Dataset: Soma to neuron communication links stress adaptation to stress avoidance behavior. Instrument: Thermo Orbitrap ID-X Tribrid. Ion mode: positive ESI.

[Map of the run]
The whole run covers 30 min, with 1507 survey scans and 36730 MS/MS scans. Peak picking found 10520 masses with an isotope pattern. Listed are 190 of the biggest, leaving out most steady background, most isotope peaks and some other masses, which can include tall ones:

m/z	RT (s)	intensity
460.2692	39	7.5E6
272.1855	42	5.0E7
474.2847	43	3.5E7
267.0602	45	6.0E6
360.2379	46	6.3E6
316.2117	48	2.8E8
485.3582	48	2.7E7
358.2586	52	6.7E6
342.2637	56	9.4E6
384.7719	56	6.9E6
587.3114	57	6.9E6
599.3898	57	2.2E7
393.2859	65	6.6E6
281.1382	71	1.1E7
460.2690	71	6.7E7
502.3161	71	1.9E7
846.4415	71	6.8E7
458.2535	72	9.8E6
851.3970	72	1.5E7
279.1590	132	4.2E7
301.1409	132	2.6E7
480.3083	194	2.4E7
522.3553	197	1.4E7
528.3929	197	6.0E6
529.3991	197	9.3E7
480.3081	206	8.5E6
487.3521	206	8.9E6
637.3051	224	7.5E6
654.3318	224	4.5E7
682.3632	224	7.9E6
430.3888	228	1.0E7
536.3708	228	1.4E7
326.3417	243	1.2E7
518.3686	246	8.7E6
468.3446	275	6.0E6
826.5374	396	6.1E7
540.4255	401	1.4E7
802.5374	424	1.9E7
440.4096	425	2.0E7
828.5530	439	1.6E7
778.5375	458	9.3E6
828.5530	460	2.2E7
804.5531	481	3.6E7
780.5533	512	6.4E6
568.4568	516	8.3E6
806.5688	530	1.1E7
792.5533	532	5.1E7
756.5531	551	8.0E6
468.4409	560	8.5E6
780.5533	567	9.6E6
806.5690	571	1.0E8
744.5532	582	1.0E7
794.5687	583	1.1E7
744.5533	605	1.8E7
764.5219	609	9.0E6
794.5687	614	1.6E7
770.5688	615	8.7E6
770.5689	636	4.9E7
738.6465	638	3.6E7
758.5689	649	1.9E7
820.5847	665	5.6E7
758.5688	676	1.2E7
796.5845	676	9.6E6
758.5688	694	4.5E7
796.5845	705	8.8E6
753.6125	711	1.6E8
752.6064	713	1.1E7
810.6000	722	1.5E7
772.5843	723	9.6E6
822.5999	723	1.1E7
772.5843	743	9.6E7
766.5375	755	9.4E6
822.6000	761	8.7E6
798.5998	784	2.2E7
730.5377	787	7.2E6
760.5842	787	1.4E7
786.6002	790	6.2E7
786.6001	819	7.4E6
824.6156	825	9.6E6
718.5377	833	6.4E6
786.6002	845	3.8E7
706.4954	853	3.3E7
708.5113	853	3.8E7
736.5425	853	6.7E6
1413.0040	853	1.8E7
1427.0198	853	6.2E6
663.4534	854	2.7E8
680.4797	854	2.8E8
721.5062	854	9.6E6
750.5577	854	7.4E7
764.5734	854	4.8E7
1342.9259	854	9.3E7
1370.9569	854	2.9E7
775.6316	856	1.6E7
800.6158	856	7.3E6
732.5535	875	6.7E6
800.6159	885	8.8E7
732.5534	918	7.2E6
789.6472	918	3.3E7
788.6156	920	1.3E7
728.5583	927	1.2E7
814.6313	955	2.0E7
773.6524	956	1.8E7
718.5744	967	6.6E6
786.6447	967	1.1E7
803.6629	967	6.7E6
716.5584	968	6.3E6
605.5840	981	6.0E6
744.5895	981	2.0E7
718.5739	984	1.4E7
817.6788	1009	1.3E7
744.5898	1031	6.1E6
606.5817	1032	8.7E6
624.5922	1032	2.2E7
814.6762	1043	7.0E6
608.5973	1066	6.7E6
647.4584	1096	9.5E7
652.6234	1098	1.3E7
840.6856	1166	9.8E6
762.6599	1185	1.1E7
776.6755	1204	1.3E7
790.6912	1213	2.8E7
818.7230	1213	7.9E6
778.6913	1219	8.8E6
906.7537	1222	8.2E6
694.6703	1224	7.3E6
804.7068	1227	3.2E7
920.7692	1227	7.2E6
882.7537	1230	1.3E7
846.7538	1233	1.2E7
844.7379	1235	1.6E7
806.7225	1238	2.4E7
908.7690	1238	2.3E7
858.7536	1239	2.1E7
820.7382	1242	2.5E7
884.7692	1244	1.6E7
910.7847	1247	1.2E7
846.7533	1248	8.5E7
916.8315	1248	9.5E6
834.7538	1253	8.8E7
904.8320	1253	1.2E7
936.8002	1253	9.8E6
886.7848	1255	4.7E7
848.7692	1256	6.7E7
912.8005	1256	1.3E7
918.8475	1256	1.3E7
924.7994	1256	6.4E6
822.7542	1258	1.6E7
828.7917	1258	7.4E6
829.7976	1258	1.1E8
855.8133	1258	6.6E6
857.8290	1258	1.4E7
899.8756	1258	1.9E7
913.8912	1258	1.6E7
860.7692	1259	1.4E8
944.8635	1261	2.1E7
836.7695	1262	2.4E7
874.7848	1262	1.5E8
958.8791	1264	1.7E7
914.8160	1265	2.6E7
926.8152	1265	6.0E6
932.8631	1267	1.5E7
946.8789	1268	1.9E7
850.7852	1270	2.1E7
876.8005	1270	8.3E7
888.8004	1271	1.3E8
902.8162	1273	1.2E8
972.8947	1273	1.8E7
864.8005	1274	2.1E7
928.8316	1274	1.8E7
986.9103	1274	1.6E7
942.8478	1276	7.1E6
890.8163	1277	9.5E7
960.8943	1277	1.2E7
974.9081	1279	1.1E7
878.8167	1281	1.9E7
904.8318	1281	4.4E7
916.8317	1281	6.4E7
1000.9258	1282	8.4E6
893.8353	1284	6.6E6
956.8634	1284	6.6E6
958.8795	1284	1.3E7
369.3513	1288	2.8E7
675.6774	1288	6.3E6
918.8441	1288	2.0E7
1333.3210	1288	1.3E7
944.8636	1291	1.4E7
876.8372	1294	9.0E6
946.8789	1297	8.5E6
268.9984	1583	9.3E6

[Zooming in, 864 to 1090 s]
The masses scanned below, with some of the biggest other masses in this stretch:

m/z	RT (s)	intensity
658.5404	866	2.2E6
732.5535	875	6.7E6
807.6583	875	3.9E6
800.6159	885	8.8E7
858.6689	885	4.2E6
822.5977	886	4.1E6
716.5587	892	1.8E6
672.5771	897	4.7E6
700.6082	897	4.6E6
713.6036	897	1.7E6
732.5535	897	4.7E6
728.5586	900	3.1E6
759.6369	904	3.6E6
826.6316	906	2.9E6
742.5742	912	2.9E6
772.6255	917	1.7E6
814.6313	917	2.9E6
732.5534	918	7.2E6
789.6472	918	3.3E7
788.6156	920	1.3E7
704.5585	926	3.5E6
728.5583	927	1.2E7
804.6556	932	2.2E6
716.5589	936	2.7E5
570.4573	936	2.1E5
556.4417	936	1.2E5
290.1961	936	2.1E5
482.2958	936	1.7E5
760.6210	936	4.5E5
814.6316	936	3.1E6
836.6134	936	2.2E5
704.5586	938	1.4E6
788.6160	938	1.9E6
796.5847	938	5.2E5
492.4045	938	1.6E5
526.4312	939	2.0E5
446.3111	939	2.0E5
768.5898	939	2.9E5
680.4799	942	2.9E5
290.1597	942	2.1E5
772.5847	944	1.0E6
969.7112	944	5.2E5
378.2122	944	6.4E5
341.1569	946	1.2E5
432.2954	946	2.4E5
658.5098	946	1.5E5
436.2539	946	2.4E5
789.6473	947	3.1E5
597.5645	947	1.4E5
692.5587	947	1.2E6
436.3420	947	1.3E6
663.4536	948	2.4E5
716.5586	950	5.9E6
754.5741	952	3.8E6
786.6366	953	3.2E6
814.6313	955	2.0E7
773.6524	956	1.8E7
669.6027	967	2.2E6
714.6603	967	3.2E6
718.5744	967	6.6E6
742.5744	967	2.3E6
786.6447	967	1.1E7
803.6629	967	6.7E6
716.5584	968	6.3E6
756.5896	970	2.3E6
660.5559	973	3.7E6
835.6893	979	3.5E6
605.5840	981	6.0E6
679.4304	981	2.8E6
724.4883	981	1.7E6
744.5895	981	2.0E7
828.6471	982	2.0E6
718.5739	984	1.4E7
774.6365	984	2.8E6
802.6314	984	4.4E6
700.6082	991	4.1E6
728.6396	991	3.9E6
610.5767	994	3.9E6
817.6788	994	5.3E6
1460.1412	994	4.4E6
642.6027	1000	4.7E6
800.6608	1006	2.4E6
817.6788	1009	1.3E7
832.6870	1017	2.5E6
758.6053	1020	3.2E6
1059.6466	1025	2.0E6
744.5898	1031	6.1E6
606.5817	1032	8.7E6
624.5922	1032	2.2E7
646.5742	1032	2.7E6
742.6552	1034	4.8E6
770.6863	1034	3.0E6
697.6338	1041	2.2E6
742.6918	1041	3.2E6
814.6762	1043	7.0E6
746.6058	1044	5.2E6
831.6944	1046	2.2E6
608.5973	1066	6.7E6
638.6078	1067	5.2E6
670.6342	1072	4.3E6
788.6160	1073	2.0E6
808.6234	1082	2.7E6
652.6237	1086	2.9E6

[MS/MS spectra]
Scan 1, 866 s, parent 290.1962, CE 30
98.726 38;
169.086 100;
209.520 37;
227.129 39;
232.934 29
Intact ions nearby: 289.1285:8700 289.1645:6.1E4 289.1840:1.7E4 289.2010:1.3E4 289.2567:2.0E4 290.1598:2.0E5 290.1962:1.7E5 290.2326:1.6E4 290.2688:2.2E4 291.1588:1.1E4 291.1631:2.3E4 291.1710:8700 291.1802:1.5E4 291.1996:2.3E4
Best ion formula, uncertain: C14H28NO5+. A better scan would help confirm this. Some main peaks are unassigned, so the spectrum may be mixed. The spectrum may be mixed.

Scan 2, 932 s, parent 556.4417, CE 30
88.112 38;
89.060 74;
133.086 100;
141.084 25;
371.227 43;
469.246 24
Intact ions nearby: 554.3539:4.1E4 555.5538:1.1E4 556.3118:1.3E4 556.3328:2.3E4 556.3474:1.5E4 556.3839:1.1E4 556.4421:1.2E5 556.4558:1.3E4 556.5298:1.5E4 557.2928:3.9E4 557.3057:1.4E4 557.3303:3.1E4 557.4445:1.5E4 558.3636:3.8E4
Composition C28H62NO9+; not identified further.
Peaks: 89.060: C4H9O2+; 133.086: C6H13O3+; 371.227: C16H35O9+

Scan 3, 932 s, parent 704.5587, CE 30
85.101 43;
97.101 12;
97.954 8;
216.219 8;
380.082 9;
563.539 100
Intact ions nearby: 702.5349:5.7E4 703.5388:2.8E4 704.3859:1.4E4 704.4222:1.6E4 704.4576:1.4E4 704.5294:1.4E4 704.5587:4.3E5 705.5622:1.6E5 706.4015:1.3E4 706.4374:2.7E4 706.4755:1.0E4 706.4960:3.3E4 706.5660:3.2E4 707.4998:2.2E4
Composition C39H79NO7P+; not identified further.
Peaks: 85.101: C6H13+; 97.101: C7H13+; 563.539: C37H71O3+

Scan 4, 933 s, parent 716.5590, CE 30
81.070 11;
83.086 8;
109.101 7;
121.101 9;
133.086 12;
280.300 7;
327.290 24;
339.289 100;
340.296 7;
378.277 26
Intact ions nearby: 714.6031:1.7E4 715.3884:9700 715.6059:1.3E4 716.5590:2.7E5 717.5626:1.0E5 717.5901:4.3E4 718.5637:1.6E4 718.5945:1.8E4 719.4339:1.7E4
Composition C40H79NO7P+; not identified further.
Peaks: 81.070: C6H9+; 83.086: C6H11+; 109.101: C8H13+; 121.101: C9H13+; 280.300: C19H38N+; 339.289: C21H39O3+; 378.277: C19H41NO4P+

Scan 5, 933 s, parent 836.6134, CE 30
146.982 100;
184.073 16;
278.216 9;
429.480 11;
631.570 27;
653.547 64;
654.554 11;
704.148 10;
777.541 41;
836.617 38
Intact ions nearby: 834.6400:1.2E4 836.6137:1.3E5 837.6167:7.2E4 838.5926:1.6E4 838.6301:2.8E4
[M+Na]+ of PC 38:2, C46H88NO8P. This ion alone may not settle the call.
Peaks: 146.982: C2H5NaO4P+; 777.541: C43H79NaO8P+ (loss of C3H9N); 836.617: C46H88NNaO8P+ precursor

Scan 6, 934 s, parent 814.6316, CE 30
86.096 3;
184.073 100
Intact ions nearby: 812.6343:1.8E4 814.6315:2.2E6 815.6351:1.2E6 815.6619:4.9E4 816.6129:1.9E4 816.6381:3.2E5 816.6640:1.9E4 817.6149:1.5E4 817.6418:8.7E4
C46H89NO8P+; most likely C46H88NO8P as [M+H]+. No structure assigned. Class: Glycerophospholipids.
Peaks: 184.073: C5H15NO4P+

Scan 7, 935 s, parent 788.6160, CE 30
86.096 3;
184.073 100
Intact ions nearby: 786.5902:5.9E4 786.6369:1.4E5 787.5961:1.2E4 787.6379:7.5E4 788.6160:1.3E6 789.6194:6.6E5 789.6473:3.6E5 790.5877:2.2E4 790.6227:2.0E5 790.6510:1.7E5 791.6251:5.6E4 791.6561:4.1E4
C44H87NO8P+; most likely C44H86NO8P as [M+H]+. No structure assigned.
Peaks: 184.073: C5H15NO4P+

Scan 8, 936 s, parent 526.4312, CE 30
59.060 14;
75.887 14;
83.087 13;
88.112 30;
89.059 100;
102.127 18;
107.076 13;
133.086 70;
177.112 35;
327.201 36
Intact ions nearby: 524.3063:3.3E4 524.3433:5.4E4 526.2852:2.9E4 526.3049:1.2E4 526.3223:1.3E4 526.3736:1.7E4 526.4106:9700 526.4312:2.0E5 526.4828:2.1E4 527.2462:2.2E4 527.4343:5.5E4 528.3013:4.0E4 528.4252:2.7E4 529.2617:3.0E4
Composition C27H60NO8+; not identified further. Class: Organooxygen compounds.
Peaks: 327.201: C14H31O8+

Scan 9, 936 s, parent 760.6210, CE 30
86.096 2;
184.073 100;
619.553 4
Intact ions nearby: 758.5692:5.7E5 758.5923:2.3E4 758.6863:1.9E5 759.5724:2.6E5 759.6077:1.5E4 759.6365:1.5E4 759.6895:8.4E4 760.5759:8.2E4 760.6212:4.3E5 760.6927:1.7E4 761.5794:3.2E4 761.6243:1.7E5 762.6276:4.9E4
[M+H]+ of PC O-35:1, C43H86NO7P.
Peaks: 184.073: C5H15NO4P+

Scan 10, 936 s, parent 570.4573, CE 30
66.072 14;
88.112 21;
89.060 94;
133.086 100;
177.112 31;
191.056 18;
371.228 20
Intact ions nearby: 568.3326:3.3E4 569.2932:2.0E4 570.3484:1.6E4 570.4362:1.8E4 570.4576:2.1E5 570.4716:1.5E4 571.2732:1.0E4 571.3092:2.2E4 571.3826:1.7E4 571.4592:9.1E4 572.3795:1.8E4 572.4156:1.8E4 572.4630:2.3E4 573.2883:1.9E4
Composition C29H64NO9+; not identified further.
Peaks: 89.060: C4H9O2+; 133.086: C6H13O3+; 177.112: C8H17O4+; 191.056: C7H11O6+

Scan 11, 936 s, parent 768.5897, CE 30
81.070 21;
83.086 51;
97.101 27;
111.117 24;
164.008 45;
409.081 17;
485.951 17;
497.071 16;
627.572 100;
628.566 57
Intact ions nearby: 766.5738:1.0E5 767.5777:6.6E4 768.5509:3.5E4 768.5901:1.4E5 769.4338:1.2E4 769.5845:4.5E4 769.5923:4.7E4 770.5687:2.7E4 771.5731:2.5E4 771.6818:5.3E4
Composition C44H83NO7P+; not identified further. Class: Glycerophospholipids.
Peaks: 81.070: C6H9+; 83.086: C6H11+; 97.101: C7H13+; 111.117: C8H15+; 627.572: C42H75O3+; 628.566: C41H74NO3+

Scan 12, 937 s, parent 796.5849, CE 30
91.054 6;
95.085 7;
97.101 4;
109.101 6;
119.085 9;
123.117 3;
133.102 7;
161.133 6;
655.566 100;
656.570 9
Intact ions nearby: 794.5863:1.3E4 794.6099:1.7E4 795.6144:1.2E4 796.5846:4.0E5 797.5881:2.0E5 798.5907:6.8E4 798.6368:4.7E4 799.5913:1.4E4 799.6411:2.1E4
Fragments are those of a phosphatidylethanolamine. Mass fits PE 40:4, C45H82NO8P, as [M+H]+.
Peaks: 91.054: C7H7+; 95.085: C7H11+; 97.101: C7H13+; 109.101: C8H13+; 119.085: C9H11+; 133.102: C10H13+; 161.133: C12H17+; 655.566: C43H75O4+

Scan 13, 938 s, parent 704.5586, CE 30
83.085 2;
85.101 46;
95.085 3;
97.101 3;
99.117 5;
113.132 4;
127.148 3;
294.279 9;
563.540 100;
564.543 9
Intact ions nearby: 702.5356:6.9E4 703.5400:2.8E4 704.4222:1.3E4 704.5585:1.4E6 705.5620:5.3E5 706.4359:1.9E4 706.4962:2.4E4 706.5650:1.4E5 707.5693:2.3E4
Composition C39H79NO7P+; not identified further.
Peaks: 85.101: C6H13+; 99.117: C7H15+; 294.279: C19H36NO+; 563.540: C37H71O3+

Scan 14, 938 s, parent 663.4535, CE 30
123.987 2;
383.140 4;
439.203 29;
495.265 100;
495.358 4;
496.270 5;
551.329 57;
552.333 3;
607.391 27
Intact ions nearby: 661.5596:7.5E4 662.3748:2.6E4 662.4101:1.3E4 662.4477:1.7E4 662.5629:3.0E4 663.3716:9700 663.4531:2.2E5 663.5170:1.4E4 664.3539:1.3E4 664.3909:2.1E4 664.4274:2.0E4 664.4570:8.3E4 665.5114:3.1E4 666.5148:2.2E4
C42H63O4P, seen as [M+H]+. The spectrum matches Tris(2,4-di-tert-butylphenyl)phosphate, CC(C)(C)c1ccc(OP(=O)(Oc2ccc(C(C)(C)C)cc2C(C)(C)C)Oc2ccc(C(C)(C)C)cc2C(C)(C)C)c(C(C)(C)C)c1 (MSI level 2).
Peaks: 383.140: C22H24O4P+; 439.203: C26H32O4P+; 495.265: C30H40O4P+; 551.329: C34H48O4P+; 607.391: C38H56O4P+ (loss of C4H8)

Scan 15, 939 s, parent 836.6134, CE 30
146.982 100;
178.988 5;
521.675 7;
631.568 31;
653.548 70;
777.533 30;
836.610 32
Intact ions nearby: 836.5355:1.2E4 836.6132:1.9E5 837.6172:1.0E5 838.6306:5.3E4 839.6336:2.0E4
[M+Na]+ of PC 38:2, C46H88NO8P. This ion alone may not settle the call.
Peaks: 146.982: C2H5NaO4P+; 631.568: C44H73NO+•; 836.610: C46H88NNaO8P+ precursor

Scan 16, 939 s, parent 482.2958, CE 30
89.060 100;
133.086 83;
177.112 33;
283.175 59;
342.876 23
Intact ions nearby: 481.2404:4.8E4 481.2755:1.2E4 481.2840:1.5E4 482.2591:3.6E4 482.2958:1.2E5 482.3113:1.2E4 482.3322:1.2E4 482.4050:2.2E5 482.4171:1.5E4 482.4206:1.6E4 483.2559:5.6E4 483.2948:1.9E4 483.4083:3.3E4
Composition C22H44NO10+; not identified further.
Peaks: 89.060: C4H9O2+; 133.086: C6H13O3+; 177.112: C8H17O4+; 283.175: C12H27O7+

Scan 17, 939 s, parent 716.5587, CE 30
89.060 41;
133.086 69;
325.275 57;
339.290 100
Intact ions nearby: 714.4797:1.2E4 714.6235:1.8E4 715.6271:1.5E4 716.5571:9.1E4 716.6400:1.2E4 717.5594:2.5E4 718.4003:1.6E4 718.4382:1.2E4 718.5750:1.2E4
Composition C40H79NO7P+; not identified further.
Peaks: 339.290: C21H39O3+

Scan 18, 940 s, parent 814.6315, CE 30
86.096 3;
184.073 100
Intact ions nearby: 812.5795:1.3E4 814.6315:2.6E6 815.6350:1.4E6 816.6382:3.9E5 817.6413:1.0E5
C46H89NO8P+; most likely C46H88NO8P as [M+H]+. No structure assigned. Class: Glycerophospholipids.
Peaks: 184.073: C5H15NO4P+

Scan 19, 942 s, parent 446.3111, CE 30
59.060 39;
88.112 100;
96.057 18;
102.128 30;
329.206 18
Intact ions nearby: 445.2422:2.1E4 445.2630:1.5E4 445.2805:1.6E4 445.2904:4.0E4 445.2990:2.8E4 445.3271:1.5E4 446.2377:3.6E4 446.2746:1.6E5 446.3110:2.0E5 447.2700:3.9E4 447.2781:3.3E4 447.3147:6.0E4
By mass alone: 102.128 C6H16N+, 88.112 C5H14N+, 59.060 C2H7N2+. Formula: undetermined. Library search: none. The spectrum may be mixed.

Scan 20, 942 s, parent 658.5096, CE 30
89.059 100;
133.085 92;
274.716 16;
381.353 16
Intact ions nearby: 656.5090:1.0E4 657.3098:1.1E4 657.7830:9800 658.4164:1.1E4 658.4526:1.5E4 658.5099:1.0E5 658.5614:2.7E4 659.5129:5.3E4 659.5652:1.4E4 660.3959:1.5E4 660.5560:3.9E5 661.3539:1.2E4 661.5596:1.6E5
C33H72NO11+; most likely C33H68O11 as [M+NH4]+. No structure assigned.
Possible structures for C33H68O11 [M+NH4]+ (probability): C13-Alcohol-10-ethoxylate, CCCCCCCCCCCCCOCCOCCOCCOCCOCCOCCOCCOCCOCCOCCO (26%); none of these (74%)
Peaks: 89.059: C4H9O2+; 133.085: C6H13O3+

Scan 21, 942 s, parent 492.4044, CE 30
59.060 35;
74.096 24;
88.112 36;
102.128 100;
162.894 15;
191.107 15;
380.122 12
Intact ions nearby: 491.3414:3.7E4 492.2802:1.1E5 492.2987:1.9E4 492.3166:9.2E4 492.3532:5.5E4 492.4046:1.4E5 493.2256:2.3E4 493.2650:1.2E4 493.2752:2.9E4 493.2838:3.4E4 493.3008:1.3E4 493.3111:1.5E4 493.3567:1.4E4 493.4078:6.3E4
Best ion formula, uncertain: C30H54NO4+. The spectrum may be mixed.
Peaks: 191.107: C12H15O2+

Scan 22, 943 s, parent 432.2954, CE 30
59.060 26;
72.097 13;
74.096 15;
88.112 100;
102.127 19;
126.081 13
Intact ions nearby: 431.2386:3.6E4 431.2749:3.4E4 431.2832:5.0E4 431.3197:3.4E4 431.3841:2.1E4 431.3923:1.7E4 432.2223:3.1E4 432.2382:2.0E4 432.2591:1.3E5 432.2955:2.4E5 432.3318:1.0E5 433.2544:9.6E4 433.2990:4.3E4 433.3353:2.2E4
Best ion formula, uncertain: C22H42NO7+. The spectrum may be mixed.
Possible structures for C22H38O7 [M+NH4]+ (probability): Ascorbyl palmitate, CCCCCCCCCCCCCCCC(=O)OCC(O)C1OC(=O)C(O)=C1O (14%); none of these (86%)
Peaks: 74.096: C4H12N+; 88.112: C5H14N+; 102.127: C6H16N+

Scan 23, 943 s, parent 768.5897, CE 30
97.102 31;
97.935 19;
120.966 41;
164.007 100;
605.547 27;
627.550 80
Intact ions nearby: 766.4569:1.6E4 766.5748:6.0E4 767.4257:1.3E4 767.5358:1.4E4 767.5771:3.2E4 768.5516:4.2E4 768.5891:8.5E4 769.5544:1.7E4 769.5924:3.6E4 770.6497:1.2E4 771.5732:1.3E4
Composition C44H83NO7P+; not identified further. A better scan would help confirm this.

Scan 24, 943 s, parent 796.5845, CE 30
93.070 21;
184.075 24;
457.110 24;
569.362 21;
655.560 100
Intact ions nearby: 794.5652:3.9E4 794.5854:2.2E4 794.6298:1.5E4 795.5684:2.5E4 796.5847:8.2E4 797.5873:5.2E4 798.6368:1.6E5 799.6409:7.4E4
Composition C45H83NO8P+; not identified further. A better scan would help confirm this.

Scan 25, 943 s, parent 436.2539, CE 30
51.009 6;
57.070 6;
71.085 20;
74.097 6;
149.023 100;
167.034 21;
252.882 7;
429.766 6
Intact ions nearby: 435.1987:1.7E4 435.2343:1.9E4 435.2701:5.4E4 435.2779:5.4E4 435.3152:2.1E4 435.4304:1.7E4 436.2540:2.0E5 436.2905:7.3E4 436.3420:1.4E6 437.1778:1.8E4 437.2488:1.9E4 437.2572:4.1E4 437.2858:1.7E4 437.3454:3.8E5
By mass alone: 74.097 C4H12N+, 71.085 C5H11+, 57.070 C4H9+. Formula: undetermined. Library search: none. The spectrum may be mixed.

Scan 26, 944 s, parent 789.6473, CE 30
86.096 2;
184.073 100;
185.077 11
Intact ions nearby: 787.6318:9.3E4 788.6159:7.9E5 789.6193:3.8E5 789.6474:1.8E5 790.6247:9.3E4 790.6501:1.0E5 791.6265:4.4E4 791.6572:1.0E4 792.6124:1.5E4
Best ion formula, uncertain: C44H90N2O7P+. The spectrum may be mixed.
Peaks: 184.073: C5H15NO4P+

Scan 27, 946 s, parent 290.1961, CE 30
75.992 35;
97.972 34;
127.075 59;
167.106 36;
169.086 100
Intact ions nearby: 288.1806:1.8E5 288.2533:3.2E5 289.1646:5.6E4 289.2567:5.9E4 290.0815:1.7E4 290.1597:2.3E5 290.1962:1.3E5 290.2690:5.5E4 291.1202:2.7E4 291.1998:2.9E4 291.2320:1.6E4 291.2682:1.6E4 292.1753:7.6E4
Best ion formula, uncertain: C14H28NO5+. The call may need more than this one scan. Some main peaks are unassigned, so the spectrum may be mixed. The spectrum may be mixed.

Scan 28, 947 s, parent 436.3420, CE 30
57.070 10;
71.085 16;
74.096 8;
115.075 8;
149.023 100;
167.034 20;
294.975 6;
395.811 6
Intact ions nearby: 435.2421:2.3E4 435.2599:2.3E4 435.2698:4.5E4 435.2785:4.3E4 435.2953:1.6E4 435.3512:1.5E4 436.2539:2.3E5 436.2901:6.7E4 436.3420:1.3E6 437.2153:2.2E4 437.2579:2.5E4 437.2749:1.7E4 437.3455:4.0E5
C26H46NO4+; most likely C26H42O4 as [M+NH4]+. No structure assigned.
Possible structures for C26H42O4 [M+NH4]+ (probability): Dinonyl phthalate, CCCCCCCCCOC(=O)c1ccccc1C(=O)OCCCCCCCCC (11%); Octyl decyl phthalate, CCCCCCCCCCOC(=O)c1ccccc1C(=O)OCCCCCCCC (5%); 1-O-heptyl 2-O-undecyl benzene-1,2-dicarboxylate, CCCCCCCCCCCOC(=O)c1ccccc1C(=O)OCCCCCCC (4%); bis(2-ethylheptyl) benzene-1,2-dicarboxylate, CCCCCC(CC)COC(=O)c1ccccc1C(=O)OCC(CC)CCCCC (3%); none of these (77%)
Peaks: 57.070: C4H9+; 71.085: C5H11+; 115.075: C6H11O2+; 149.023: C8H5O3+; 167.034: C8H7O4+

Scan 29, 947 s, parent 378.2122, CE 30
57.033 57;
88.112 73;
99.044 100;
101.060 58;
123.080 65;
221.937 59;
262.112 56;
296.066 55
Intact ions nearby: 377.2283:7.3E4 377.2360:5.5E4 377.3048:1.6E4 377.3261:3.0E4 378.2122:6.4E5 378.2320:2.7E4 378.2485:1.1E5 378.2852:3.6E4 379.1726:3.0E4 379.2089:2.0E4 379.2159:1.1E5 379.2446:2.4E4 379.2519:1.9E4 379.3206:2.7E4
Composition C17H32NO8+; not identified further. A better scan would help confirm this.
Peaks: 57.033: C3H5O+; 88.112: C5H14N+; 99.044: C5H7O2+; 101.060: C5H9O2+; 123.080: C8H11O+

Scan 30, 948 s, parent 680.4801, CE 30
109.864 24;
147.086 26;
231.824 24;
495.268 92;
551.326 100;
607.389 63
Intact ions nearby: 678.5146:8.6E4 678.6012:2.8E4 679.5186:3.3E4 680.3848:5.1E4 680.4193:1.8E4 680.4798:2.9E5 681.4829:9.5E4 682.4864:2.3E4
Best ion formula, uncertain: C42H67NO4P+. A better scan would help confirm this.

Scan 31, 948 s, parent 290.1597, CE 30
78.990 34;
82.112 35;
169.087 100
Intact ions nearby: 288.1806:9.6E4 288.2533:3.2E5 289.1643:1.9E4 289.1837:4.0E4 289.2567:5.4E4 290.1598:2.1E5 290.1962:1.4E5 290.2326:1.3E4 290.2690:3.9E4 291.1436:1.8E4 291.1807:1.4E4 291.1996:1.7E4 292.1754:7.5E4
Composition C13H24NO6+; not identified further. A better scan would help confirm this. The spectrum may be mixed.
Possible structures for C13H23NO6 [M+H]+ (probability): diethyl 2-[(2S)-4-methyl-1-nitropentan-2-yl]propanedioate, CCOC(=O)C(C(=O)OCC)C(CC(C)C)C[N+](=O)[O-] (23%); none of these (77%)
Peaks: 169.087: C9H13O3+

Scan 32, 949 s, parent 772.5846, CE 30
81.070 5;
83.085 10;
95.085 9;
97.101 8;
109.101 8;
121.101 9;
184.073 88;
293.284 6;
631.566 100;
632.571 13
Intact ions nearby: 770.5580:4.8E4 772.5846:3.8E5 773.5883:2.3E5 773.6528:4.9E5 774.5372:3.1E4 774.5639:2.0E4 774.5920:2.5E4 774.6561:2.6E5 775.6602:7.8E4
Composition C43H83NO8P+; not identified further. Class: Glycerophospholipids. A better scan would help confirm this.
Peaks: 81.070: C6H9+; 83.085: C6H11+; 95.085: C7H11+; 97.101: C7H13+; 109.101: C8H13+; 121.101: C9H13+; 184.073: C5H15NO4P+; 293.284: C20H37O+; 631.566: C41H75O4+

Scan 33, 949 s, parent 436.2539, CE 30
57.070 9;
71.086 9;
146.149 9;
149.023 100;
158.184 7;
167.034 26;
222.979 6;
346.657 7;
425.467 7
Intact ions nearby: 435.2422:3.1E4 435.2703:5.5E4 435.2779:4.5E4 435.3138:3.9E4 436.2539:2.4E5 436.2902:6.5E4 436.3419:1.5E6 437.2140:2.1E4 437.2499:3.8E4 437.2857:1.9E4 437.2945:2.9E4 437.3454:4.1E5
By mass alone: 71.086 C5H11+, 57.070 C4H9+. Formula: undetermined. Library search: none. The spectrum may be mixed.

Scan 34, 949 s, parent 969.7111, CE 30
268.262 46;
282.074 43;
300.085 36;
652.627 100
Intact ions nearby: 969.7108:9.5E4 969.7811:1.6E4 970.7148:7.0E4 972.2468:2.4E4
C50H102N2O13P+; most likely C50H101N2O13P as [M+H]+. No structure assigned.
Possible structures for C50H101N2O13P [M+H]+ (probability): PE-NMe-GlcCer 16:0(3OH,4OH,14Me)/24:0(2OH), CCCCCCCCCCCCCCCCCCCCCCC(O)C(=O)NC(COC1OC(COP(=O)(O)OCCNC)C(O)C(O)C1O)C(O)C(O)CCCCCCCCCCC(C)C (26%); none of these (74%)
Peaks: 268.262: C17H34NO+; 282.074: C9H17NO7P+

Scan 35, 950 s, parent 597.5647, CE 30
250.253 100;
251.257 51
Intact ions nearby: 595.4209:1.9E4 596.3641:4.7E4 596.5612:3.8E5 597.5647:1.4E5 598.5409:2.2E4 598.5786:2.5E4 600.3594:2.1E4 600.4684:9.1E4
A weak lead: Cer 37:1;O3, C37H73NO4, [M+H]+. What was isolated is the M+1 isotope of that ion.

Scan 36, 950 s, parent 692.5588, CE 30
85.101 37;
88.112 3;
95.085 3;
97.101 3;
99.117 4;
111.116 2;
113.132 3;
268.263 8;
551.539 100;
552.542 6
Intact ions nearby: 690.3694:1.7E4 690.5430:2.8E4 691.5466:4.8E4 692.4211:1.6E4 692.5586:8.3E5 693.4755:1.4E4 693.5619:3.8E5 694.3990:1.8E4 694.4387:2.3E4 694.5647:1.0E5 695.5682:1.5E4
Composition C38H79NO7P+; not identified further. Class: Glycerophospholipids.
Peaks: 85.101: C6H13+; 99.117: C7H15+; 268.263: C17H34NO+; 551.539: C36H71O3+

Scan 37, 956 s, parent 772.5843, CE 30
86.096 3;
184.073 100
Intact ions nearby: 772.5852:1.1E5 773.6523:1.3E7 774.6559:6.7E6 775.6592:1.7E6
Best ion formula, uncertain: C43H83NO8P+.
Peaks: 184.073: C5H15NO4P+

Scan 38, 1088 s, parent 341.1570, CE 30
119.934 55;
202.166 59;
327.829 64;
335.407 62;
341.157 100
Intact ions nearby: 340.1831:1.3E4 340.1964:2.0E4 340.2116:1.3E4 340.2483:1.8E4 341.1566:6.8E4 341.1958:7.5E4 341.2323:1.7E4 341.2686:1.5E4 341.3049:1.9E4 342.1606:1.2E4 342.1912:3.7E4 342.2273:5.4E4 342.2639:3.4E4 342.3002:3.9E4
Best ion formula, uncertain: C15H26NaO7+. This ion alone may not settle the call. Some main peaks are unassigned, so the spectrum may be mixed. The spectrum may be mixed.

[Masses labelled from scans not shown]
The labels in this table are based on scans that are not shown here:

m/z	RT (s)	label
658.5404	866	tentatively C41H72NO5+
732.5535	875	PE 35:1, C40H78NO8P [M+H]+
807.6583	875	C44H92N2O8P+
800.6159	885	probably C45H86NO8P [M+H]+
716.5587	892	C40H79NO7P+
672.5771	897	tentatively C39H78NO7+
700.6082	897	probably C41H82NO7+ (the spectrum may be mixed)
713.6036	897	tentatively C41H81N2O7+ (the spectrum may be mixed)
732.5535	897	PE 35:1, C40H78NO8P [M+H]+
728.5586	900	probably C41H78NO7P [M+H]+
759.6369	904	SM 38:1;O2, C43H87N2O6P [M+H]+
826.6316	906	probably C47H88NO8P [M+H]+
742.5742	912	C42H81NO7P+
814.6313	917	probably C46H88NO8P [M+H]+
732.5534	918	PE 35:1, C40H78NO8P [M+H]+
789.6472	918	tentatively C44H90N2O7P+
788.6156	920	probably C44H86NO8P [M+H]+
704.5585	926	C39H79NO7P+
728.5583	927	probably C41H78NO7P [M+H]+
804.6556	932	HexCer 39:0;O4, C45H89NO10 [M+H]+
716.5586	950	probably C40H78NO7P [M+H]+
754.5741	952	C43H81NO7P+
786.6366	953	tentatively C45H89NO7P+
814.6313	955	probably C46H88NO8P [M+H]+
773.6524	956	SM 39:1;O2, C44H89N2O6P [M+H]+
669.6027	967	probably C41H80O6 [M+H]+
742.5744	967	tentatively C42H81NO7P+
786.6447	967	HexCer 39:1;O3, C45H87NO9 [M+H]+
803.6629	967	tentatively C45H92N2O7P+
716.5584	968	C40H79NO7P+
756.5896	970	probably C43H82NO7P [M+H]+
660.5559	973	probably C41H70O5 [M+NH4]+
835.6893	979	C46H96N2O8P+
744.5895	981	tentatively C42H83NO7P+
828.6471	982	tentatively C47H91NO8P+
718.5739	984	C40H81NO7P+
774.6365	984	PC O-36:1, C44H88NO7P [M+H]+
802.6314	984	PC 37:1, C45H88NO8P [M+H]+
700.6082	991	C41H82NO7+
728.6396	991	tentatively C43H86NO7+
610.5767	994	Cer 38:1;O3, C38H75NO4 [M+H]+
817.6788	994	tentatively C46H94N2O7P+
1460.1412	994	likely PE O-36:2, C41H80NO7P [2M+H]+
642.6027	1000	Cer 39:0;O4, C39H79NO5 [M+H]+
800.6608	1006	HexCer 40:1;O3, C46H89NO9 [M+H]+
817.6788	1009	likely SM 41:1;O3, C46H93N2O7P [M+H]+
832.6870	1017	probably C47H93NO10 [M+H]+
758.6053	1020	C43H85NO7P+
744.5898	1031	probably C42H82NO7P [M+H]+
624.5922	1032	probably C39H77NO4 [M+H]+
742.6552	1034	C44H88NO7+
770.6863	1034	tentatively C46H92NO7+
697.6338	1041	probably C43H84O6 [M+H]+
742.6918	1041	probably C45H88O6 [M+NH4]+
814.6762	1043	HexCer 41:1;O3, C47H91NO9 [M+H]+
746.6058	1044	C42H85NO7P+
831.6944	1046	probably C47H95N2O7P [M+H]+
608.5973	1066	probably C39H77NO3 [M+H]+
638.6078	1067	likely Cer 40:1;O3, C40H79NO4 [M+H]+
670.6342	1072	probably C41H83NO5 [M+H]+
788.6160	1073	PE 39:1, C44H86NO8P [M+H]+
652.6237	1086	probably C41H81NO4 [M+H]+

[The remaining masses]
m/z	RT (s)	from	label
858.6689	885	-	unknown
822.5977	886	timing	probably [M+Na]+ of the molecule that gives 800.6159 (C45H86NO8P)
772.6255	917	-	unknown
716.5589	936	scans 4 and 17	C40H79NO7P+
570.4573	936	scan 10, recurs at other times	C29H64NO9+ (perhaps background, or a peak's tail)
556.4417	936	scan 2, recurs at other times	C28H62NO9+ (perhaps background, or a peak's tail)
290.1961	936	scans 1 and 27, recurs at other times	tentatively C14H28NO5+ (the spectrum may be mixed) (perhaps background, or a peak's tail)
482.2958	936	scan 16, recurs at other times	C22H44NO10+ (perhaps background, or a peak's tail)
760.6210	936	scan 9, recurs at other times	PC O-35:1, C43H86NO7P [M+H]+ (perhaps background, or a peak's tail)
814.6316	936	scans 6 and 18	probably C46H88NO8P [M+H]+
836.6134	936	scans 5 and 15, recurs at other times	likely PC 38:2, C46H88NO8P [M+Na]+ (perhaps background, or a peak's tail)
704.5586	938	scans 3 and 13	C39H79NO7P+
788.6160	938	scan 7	probably C44H86NO8P [M+H]+
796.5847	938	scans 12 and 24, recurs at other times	PE 40:4, C45H82NO8P [M+H]+ (perhaps background, or a peak's tail)
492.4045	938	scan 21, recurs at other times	tentatively C30H54NO4+ (the spectrum may be mixed) (perhaps background, or a peak's tail)
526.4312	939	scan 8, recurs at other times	C27H60NO8+ (perhaps background, or a peak's tail)
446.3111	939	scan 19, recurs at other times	unknown (perhaps background, or a peak's tail)
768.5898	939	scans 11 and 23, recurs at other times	C44H83NO7P+ (perhaps background, or a peak's tail)
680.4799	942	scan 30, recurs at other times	tentatively C42H67NO4P+ (perhaps background, or a peak's tail)
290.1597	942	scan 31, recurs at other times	probably C13H24NO6+ (the spectrum may be mixed) (perhaps background, or a peak's tail)
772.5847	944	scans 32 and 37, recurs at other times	probably C43H83NO8P+ (perhaps background, or a peak's tail)
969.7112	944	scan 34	probably C50H101N2O13P [M+H]+
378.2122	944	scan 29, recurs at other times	probably C17H32NO8+ (perhaps background, or a peak's tail)
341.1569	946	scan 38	tentatively C15H26NaO7+ (the spectrum may be mixed)
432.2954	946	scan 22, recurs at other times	tentatively C22H42NO7+ (the spectrum may be mixed) (perhaps background, or a peak's tail)
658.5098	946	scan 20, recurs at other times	probably C33H68O11 [M+NH4]+ (perhaps background, or a peak's tail)
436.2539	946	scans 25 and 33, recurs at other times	unknown (perhaps background, or a peak's tail)
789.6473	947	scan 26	tentatively C44H90N2O7P+ (the spectrum may be mixed)
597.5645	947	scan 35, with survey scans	probably an isotope peak of 596.5612
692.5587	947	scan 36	C38H79NO7P+
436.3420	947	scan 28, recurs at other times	probably C26H42O4 [M+NH4]+ (perhaps background, or a peak's tail)
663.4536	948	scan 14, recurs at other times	putatively Tris(2,4-di-tert-butylphenyl)phosphate, C42H63O4P [M+H]+, usually a lab contaminant (perhaps background, or a peak's tail)
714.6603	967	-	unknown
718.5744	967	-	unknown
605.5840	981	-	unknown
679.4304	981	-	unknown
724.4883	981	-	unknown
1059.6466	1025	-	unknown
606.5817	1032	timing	probably [M+H-H2O]+ of the molecule that gives 624.5922 (C39H77NO4)
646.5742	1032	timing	probably [M+Na]+ of the molecule that gives 624.5922 (C39H77NO4)
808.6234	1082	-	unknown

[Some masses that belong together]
- At 885 s, 2 masses probably come from one molecule, C45H86NO8P: 800.6159 [M+H]+ and 822.5977 [M+Na]+.
- At 1032 s, 3 masses probably come from one molecule, C39H77NO4: 624.5922 [M+H]+, 646.5742 [M+Na]+ and 606.5817 [M+H-H2O]+.